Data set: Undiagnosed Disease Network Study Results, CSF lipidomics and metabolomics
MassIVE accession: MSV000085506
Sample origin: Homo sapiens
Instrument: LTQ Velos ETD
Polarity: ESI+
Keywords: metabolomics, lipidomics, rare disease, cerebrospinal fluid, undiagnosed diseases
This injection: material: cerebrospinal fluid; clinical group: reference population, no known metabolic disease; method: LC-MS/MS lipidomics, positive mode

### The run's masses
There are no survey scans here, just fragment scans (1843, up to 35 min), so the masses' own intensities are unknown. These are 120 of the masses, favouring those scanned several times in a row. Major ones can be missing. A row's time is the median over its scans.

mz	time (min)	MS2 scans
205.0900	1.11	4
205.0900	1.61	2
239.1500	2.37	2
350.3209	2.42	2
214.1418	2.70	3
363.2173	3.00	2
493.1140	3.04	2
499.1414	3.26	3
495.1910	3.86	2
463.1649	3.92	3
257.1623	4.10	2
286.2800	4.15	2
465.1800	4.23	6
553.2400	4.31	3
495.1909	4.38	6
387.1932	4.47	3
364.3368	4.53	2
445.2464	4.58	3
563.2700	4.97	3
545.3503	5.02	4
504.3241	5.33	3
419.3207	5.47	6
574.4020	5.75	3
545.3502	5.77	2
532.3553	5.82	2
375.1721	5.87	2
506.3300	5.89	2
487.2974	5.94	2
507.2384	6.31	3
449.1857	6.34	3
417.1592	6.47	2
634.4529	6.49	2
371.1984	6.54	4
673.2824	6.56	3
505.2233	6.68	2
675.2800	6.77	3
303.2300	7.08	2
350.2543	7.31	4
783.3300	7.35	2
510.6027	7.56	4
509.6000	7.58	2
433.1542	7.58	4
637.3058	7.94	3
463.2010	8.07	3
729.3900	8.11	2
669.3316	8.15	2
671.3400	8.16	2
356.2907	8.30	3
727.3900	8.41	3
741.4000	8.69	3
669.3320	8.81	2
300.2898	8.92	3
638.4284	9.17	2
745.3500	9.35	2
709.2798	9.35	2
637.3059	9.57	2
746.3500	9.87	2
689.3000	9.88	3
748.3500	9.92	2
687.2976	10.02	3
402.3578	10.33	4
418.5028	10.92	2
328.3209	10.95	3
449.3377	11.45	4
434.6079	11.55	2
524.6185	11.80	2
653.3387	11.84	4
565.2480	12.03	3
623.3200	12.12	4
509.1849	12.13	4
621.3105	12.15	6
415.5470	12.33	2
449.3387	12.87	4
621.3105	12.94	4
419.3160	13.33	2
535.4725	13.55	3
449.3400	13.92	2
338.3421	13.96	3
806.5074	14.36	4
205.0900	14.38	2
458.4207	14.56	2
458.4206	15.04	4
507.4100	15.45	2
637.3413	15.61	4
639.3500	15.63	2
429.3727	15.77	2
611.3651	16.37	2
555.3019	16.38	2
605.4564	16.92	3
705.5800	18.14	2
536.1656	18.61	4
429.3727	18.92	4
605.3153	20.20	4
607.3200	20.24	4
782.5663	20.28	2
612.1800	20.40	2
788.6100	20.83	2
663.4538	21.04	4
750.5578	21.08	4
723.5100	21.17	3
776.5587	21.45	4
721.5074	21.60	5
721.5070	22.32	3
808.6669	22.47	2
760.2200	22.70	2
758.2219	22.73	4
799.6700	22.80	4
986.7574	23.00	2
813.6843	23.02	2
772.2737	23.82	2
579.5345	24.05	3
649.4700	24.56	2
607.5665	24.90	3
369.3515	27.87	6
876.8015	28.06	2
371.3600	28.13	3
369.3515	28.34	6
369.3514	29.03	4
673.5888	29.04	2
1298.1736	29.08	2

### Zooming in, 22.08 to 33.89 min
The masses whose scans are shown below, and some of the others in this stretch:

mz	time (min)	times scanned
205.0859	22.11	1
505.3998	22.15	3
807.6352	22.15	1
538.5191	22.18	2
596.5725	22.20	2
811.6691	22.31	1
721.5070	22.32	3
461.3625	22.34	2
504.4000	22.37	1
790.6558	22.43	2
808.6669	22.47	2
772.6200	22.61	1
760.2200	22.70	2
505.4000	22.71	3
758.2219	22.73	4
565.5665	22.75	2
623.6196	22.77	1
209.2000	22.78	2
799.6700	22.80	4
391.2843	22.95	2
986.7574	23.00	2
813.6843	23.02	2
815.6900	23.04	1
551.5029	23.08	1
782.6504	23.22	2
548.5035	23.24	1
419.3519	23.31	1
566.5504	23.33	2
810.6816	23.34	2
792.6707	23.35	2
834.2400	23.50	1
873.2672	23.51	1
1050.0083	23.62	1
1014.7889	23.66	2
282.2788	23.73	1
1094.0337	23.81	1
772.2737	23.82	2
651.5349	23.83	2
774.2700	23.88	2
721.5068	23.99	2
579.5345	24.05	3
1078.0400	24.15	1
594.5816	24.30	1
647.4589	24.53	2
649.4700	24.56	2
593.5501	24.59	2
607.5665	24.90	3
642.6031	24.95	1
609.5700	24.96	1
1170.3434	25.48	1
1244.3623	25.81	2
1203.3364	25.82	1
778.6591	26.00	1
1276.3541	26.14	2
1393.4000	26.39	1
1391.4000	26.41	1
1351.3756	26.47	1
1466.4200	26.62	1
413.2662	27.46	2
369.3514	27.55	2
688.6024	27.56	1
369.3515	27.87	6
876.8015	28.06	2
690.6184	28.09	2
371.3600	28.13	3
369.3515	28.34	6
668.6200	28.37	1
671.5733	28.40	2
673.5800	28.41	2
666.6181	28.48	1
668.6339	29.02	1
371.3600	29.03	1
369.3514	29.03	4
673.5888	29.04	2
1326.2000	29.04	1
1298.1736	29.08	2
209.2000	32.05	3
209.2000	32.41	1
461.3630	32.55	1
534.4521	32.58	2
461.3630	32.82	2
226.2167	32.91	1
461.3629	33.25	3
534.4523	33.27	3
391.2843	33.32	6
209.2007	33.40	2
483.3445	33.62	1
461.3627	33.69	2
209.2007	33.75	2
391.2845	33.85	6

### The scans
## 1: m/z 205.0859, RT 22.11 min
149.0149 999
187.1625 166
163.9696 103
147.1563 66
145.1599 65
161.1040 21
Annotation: Tentative composition C12H13O3+. A better scan would help confirm this. Much of the strong signal is not assigned to this ion.

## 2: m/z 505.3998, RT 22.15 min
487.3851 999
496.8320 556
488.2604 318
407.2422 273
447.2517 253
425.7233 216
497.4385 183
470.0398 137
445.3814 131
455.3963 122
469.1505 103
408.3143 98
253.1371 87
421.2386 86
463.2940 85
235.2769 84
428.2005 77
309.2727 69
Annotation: Tentative composition C30H53N2O4+.

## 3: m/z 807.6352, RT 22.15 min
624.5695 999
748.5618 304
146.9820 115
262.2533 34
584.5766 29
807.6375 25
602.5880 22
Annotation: A weak lead: SM 40:2;O2, C45H89N2O6P, [M+Na]+. (p = 0.51).
Peak formulas, by exact mass:
  807.6375 C45H89N2NaO6P+ (precursor)
  748.5618 C42H80NNaO6P+ loss of C3H9N
  146.9820 C2H5NaO4P+

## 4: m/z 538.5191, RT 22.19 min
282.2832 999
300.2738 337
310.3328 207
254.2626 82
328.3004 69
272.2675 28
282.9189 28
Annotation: Tentative composition C34H68NO3+. Much of the strong signal is not assigned to this ion.

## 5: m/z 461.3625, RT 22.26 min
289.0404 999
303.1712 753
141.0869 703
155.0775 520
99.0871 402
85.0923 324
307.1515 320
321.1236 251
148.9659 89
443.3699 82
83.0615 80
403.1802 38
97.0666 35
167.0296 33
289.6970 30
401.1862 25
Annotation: Tentative composition C29H49O4+. A better scan would help confirm this. Much of the strong signal is not assigned to this ion.

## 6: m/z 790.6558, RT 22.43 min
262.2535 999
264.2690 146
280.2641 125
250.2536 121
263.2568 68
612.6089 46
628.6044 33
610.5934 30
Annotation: A weak lead: HexCer 42:3;O2, C48H89NO8, [M+H-H2O]+. (p = 0.57).
Peak formulas, by exact mass:
  612.6089 C42H78NO+
  280.2641 C18H34NO+
  264.2690 C18H34N+
  262.2535 C18H32N+
  250.2536 C17H32N+

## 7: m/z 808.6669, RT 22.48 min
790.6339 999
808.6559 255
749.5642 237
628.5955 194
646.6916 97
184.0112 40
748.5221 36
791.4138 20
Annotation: Composition C48H90NO8+; not identified further. A better scan would help confirm this. (p = 0.90).
Peak formulas, by exact mass:
  646.6916 C44H88NO+

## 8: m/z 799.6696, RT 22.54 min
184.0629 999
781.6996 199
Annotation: Probably SM 41:2;O2, C46H91N2O6P, as [M+H]+. A better scan would help confirm this. (p = 0.72)

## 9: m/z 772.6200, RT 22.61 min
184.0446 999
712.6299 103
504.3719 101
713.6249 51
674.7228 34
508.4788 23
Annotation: Composition C44H87NO7P+; not identified further. A better scan would help confirm this.

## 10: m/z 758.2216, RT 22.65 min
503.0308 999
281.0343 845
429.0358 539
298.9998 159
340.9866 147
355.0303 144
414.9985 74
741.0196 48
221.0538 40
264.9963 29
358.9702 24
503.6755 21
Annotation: Reads as siloxane background ion. A better scan would help confirm this. (p = 0.93)

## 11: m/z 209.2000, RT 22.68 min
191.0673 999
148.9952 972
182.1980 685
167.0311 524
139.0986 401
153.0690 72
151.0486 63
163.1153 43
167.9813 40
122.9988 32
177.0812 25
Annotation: Tentative composition C13H25N2+. A better scan would help confirm this. Much of the strong signal is not assigned to this ion.

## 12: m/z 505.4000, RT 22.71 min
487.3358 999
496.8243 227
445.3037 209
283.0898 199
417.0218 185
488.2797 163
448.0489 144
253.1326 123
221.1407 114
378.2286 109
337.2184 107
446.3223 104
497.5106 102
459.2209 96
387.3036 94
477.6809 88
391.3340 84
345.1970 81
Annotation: Tentative composition C30H53N2O4+. A better scan would help confirm this.

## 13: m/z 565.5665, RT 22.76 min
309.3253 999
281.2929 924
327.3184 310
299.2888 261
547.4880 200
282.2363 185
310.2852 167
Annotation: Tentative composition C36H73N2O2+.

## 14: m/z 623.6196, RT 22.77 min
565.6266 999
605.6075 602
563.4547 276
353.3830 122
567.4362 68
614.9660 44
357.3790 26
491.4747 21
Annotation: Reads as inorganic or metal-containing ion. (p = 0.80)

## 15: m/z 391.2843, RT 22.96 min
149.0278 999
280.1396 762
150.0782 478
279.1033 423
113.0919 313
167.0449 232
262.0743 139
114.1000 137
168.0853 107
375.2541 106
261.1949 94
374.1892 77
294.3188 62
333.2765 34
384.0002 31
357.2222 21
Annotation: Tentative composition C24H39O4+. Much of the strong signal is not assigned to this ion.

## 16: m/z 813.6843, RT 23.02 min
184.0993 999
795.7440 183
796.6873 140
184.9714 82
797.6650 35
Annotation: [M+H]+ of SM 42:2;O2, C47H93N2O6P. A better scan would help confirm this. (p = 0.91)

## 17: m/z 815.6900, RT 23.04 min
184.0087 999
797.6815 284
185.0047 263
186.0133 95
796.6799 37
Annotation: Probably SM 42:2;O2, C47H93N2O6P, as [M+H]+. The selected precursor is its M+2 isotope peak. (p = 0.76)

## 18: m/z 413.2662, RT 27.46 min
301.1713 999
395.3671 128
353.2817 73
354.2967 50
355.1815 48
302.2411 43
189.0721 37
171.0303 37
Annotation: Likely formula C24H38O4 ([M+Na]+, ion C24H38NaO4+).

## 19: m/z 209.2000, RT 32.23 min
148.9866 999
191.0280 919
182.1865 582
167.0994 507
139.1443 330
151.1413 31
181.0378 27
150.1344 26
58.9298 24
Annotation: Tentative composition C13H25N2+. A better scan would help confirm this. Much of the strong signal is not assigned to this ion.

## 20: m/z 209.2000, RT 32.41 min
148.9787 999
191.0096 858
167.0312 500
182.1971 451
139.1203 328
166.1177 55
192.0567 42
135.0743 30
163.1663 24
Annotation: Tentative composition C13H25N2+. A better scan would help confirm this. Much of the strong signal is not assigned to this ion.

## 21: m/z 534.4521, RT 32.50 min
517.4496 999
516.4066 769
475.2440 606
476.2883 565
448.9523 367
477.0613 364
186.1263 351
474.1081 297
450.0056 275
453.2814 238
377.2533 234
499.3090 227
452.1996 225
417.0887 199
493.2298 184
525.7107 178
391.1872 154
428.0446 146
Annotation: Tentative composition C33H60NO4+.

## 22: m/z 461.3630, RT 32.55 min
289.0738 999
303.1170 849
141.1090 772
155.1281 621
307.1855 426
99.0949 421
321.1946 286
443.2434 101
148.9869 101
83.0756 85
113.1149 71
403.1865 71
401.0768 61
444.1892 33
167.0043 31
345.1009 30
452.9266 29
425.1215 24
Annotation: Tentative composition C29H49O4+. A better scan would help confirm this. Much of the strong signal is not assigned to this ion.

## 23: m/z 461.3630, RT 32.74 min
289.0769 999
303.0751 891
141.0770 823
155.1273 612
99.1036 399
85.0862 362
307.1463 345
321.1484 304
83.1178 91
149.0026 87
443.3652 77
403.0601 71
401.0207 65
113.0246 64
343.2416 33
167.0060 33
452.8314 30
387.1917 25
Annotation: Tentative composition C29H49O4+. A better scan would help confirm this. Much of the strong signal is not assigned to this ion.

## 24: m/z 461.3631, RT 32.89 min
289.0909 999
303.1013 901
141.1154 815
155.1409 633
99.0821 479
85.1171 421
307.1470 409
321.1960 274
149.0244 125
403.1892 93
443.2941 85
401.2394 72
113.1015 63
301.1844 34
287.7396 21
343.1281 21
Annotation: Tentative composition C29H49O4+. A better scan would help confirm this. Much of the strong signal is not assigned to this ion.

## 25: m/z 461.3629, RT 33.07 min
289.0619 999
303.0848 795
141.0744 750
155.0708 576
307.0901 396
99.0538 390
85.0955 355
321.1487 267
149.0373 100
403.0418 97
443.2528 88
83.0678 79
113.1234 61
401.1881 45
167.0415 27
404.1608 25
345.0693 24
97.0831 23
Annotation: Tentative composition C29H49O4+. Another ion of the same compound would help confirm this. Much of the strong signal is not assigned to this ion.

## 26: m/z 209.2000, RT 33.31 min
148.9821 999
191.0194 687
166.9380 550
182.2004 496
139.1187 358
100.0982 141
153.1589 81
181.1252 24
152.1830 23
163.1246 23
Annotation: Tentative composition C13H25N2+. A better scan would help confirm this. Much of the strong signal is not assigned to this ion.

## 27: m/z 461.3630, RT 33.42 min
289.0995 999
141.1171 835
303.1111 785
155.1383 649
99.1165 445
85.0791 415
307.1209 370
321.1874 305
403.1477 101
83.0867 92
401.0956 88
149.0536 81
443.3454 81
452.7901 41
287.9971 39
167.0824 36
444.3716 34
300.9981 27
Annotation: By mass alone: 99.1165 C7H15+, 83.0867 C6H11+.

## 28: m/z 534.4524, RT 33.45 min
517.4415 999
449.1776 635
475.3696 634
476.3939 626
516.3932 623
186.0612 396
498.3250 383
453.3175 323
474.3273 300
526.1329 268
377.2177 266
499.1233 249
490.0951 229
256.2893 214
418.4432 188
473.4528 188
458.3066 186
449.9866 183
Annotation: Tentative composition C33H60NO4+. A better scan would help confirm this.

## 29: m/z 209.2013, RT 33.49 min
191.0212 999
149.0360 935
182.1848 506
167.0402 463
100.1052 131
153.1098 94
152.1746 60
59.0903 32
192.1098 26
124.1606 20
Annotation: Tentative composition C13H25N2+. A better scan would help confirm this. Much of the strong signal is not assigned to this ion.

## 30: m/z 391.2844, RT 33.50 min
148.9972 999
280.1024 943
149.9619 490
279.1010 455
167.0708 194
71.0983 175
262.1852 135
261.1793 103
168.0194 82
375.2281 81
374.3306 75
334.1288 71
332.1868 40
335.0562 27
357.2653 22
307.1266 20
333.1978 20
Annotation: Tentative composition C24H39O4+. A better scan would help confirm this. Much of the strong signal is not assigned to this ion.

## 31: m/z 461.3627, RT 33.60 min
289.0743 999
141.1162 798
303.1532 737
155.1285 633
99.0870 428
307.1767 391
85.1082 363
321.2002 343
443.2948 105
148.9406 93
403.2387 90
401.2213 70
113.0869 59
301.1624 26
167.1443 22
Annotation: Tentative composition C29H49O4+. Another ion of the same compound would help confirm this. Much of the strong signal is not assigned to this ion.

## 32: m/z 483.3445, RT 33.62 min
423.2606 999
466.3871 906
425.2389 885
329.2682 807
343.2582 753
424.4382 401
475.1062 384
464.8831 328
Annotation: Tentative composition C29H48NaO4+. Another ion of the same compound would help confirm this.

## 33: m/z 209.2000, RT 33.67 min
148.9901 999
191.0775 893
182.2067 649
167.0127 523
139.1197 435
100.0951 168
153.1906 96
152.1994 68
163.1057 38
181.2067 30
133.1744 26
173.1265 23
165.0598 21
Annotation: Reads as siloxane background ion. A better scan would help confirm this. (p = 0.87)

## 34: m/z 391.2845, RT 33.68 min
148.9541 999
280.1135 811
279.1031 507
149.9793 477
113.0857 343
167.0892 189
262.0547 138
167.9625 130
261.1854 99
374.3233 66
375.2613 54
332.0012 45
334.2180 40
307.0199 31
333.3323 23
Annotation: Tentative composition C24H39O4+. A better scan would help confirm this. Much of the strong signal is not assigned to this ion.

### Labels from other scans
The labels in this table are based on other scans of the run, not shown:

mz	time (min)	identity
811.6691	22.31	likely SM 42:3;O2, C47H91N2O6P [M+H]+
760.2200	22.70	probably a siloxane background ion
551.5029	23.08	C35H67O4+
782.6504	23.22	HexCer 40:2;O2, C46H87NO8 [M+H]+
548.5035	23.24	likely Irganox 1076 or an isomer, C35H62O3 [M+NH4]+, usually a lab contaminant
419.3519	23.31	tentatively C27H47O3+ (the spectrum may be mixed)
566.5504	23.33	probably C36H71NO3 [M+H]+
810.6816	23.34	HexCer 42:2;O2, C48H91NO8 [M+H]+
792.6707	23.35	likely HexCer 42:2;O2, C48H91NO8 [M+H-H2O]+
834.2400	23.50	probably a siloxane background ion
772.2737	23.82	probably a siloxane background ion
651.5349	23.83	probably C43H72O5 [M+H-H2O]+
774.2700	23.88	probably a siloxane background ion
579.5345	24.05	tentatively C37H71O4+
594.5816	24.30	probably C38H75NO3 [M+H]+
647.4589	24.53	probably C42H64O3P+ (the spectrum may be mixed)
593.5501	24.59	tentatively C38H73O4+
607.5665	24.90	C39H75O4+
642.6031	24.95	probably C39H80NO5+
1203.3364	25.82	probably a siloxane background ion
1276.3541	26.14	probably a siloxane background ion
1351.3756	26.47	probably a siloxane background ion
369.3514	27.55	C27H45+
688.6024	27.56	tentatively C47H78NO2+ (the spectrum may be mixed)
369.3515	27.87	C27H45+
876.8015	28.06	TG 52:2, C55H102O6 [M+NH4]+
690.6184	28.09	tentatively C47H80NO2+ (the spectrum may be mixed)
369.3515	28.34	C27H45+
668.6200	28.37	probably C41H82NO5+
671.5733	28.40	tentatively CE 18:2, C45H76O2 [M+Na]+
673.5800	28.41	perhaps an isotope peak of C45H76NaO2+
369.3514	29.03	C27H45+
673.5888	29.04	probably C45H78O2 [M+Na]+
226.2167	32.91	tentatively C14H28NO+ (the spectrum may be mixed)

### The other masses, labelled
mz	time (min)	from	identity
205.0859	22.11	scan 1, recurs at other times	tentatively C12H13O3+ (the spectrum may be mixed) (perhaps background, or a peak's tail)
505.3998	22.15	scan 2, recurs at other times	tentatively C30H53N2O4+ (perhaps background, or a peak's tail)
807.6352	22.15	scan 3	tentatively SM 40:2;O2, C45H89N2O6P [M+Na]+
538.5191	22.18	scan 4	tentatively C34H68NO3+ (the spectrum may be mixed)
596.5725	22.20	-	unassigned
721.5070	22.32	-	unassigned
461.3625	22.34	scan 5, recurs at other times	tentatively C29H49O4+ (the spectrum may be mixed) (perhaps background, or a peak's tail)
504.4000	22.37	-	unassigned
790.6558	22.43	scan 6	tentatively HexCer 42:3;O2, C48H89NO8 [M+H-H2O]+
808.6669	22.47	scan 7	probably C48H90NO8+
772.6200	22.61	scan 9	probably C44H87NO7P+
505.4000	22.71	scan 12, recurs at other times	tentatively C30H53N2O4+ (perhaps background, or a peak's tail)
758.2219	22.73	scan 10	probably a siloxane background ion
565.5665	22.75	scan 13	tentatively C36H73N2O2+
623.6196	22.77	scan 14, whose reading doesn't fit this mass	unassigned
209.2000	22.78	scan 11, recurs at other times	tentatively C13H25N2+ (the spectrum may be mixed) (perhaps background, or a peak's tail)
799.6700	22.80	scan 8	likely SM 41:2;O2, C46H91N2O6P [M+H]+
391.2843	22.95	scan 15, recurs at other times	tentatively C24H39O4+ (the spectrum may be mixed) (perhaps background, or a peak's tail)
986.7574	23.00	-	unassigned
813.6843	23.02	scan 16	likely SM 42:2;O2, C47H93N2O6P [M+H]+
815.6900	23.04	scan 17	perhaps an isotope peak of C47H94N2O6P+
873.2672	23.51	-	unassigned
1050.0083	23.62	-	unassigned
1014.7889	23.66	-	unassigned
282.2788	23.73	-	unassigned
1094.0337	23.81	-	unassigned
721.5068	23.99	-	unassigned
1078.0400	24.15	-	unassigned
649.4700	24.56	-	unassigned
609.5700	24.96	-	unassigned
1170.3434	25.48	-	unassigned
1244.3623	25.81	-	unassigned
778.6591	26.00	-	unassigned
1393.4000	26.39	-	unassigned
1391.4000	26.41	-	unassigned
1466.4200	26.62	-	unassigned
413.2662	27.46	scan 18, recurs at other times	probably C24H38O4 [M+Na]+ (perhaps background, or a peak's tail)
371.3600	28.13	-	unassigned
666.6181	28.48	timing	probably [M+NH4]+ of the molecule that gives 671.5733 (tentatively CE 18:2)
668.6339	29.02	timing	probably [M+NH4]+ of the molecule that gives 673.5888 (C45H78O2)
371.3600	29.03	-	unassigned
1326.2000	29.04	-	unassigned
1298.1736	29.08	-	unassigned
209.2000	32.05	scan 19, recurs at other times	tentatively C13H25N2+ (the spectrum may be mixed) (perhaps background, or a peak's tail)
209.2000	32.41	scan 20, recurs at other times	tentatively C13H25N2+ (the spectrum may be mixed) (perhaps background, or a peak's tail)
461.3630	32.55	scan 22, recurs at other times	tentatively C29H49O4+ (the spectrum may be mixed) (perhaps background, or a peak's tail)
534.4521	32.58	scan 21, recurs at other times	tentatively C33H60NO4+ (perhaps background, or a peak's tail)
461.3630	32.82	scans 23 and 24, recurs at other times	tentatively C29H49O4+ (the spectrum may be mixed) (perhaps background, or a peak's tail)
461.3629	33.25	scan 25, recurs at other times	tentatively C29H49O4+ (the spectrum may be mixed) (perhaps background, or a peak's tail)
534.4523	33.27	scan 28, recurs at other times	tentatively C33H60NO4+ (perhaps background, or a peak's tail)
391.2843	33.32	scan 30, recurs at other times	tentatively C24H39O4+ (the spectrum may be mixed) (perhaps background, or a peak's tail)
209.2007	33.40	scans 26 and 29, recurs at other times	tentatively C13H25N2+ (the spectrum may be mixed) (perhaps background, or a peak's tail)
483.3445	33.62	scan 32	tentatively C29H48NaO4+
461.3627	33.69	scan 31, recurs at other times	tentatively C29H49O4+ (the spectrum may be mixed) (perhaps background, or a peak's tail)
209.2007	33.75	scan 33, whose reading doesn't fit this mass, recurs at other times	unassigned (perhaps background, or a peak's tail)
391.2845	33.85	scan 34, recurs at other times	tentatively C24H39O4+ (the spectrum may be mixed) (perhaps background, or a peak's tail)

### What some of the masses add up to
- At 28.40 min, 2 masses probably come from one molecule, tentatively CE 18:2 (C45H76O2): 671.5733 [M+Na]+ and 666.6181 [M+NH4]+.
- At 29.04 min, 2 masses probably come from one molecule, C45H78O2: 673.5888 [M+Na]+ and 668.6339 [M+NH4]+.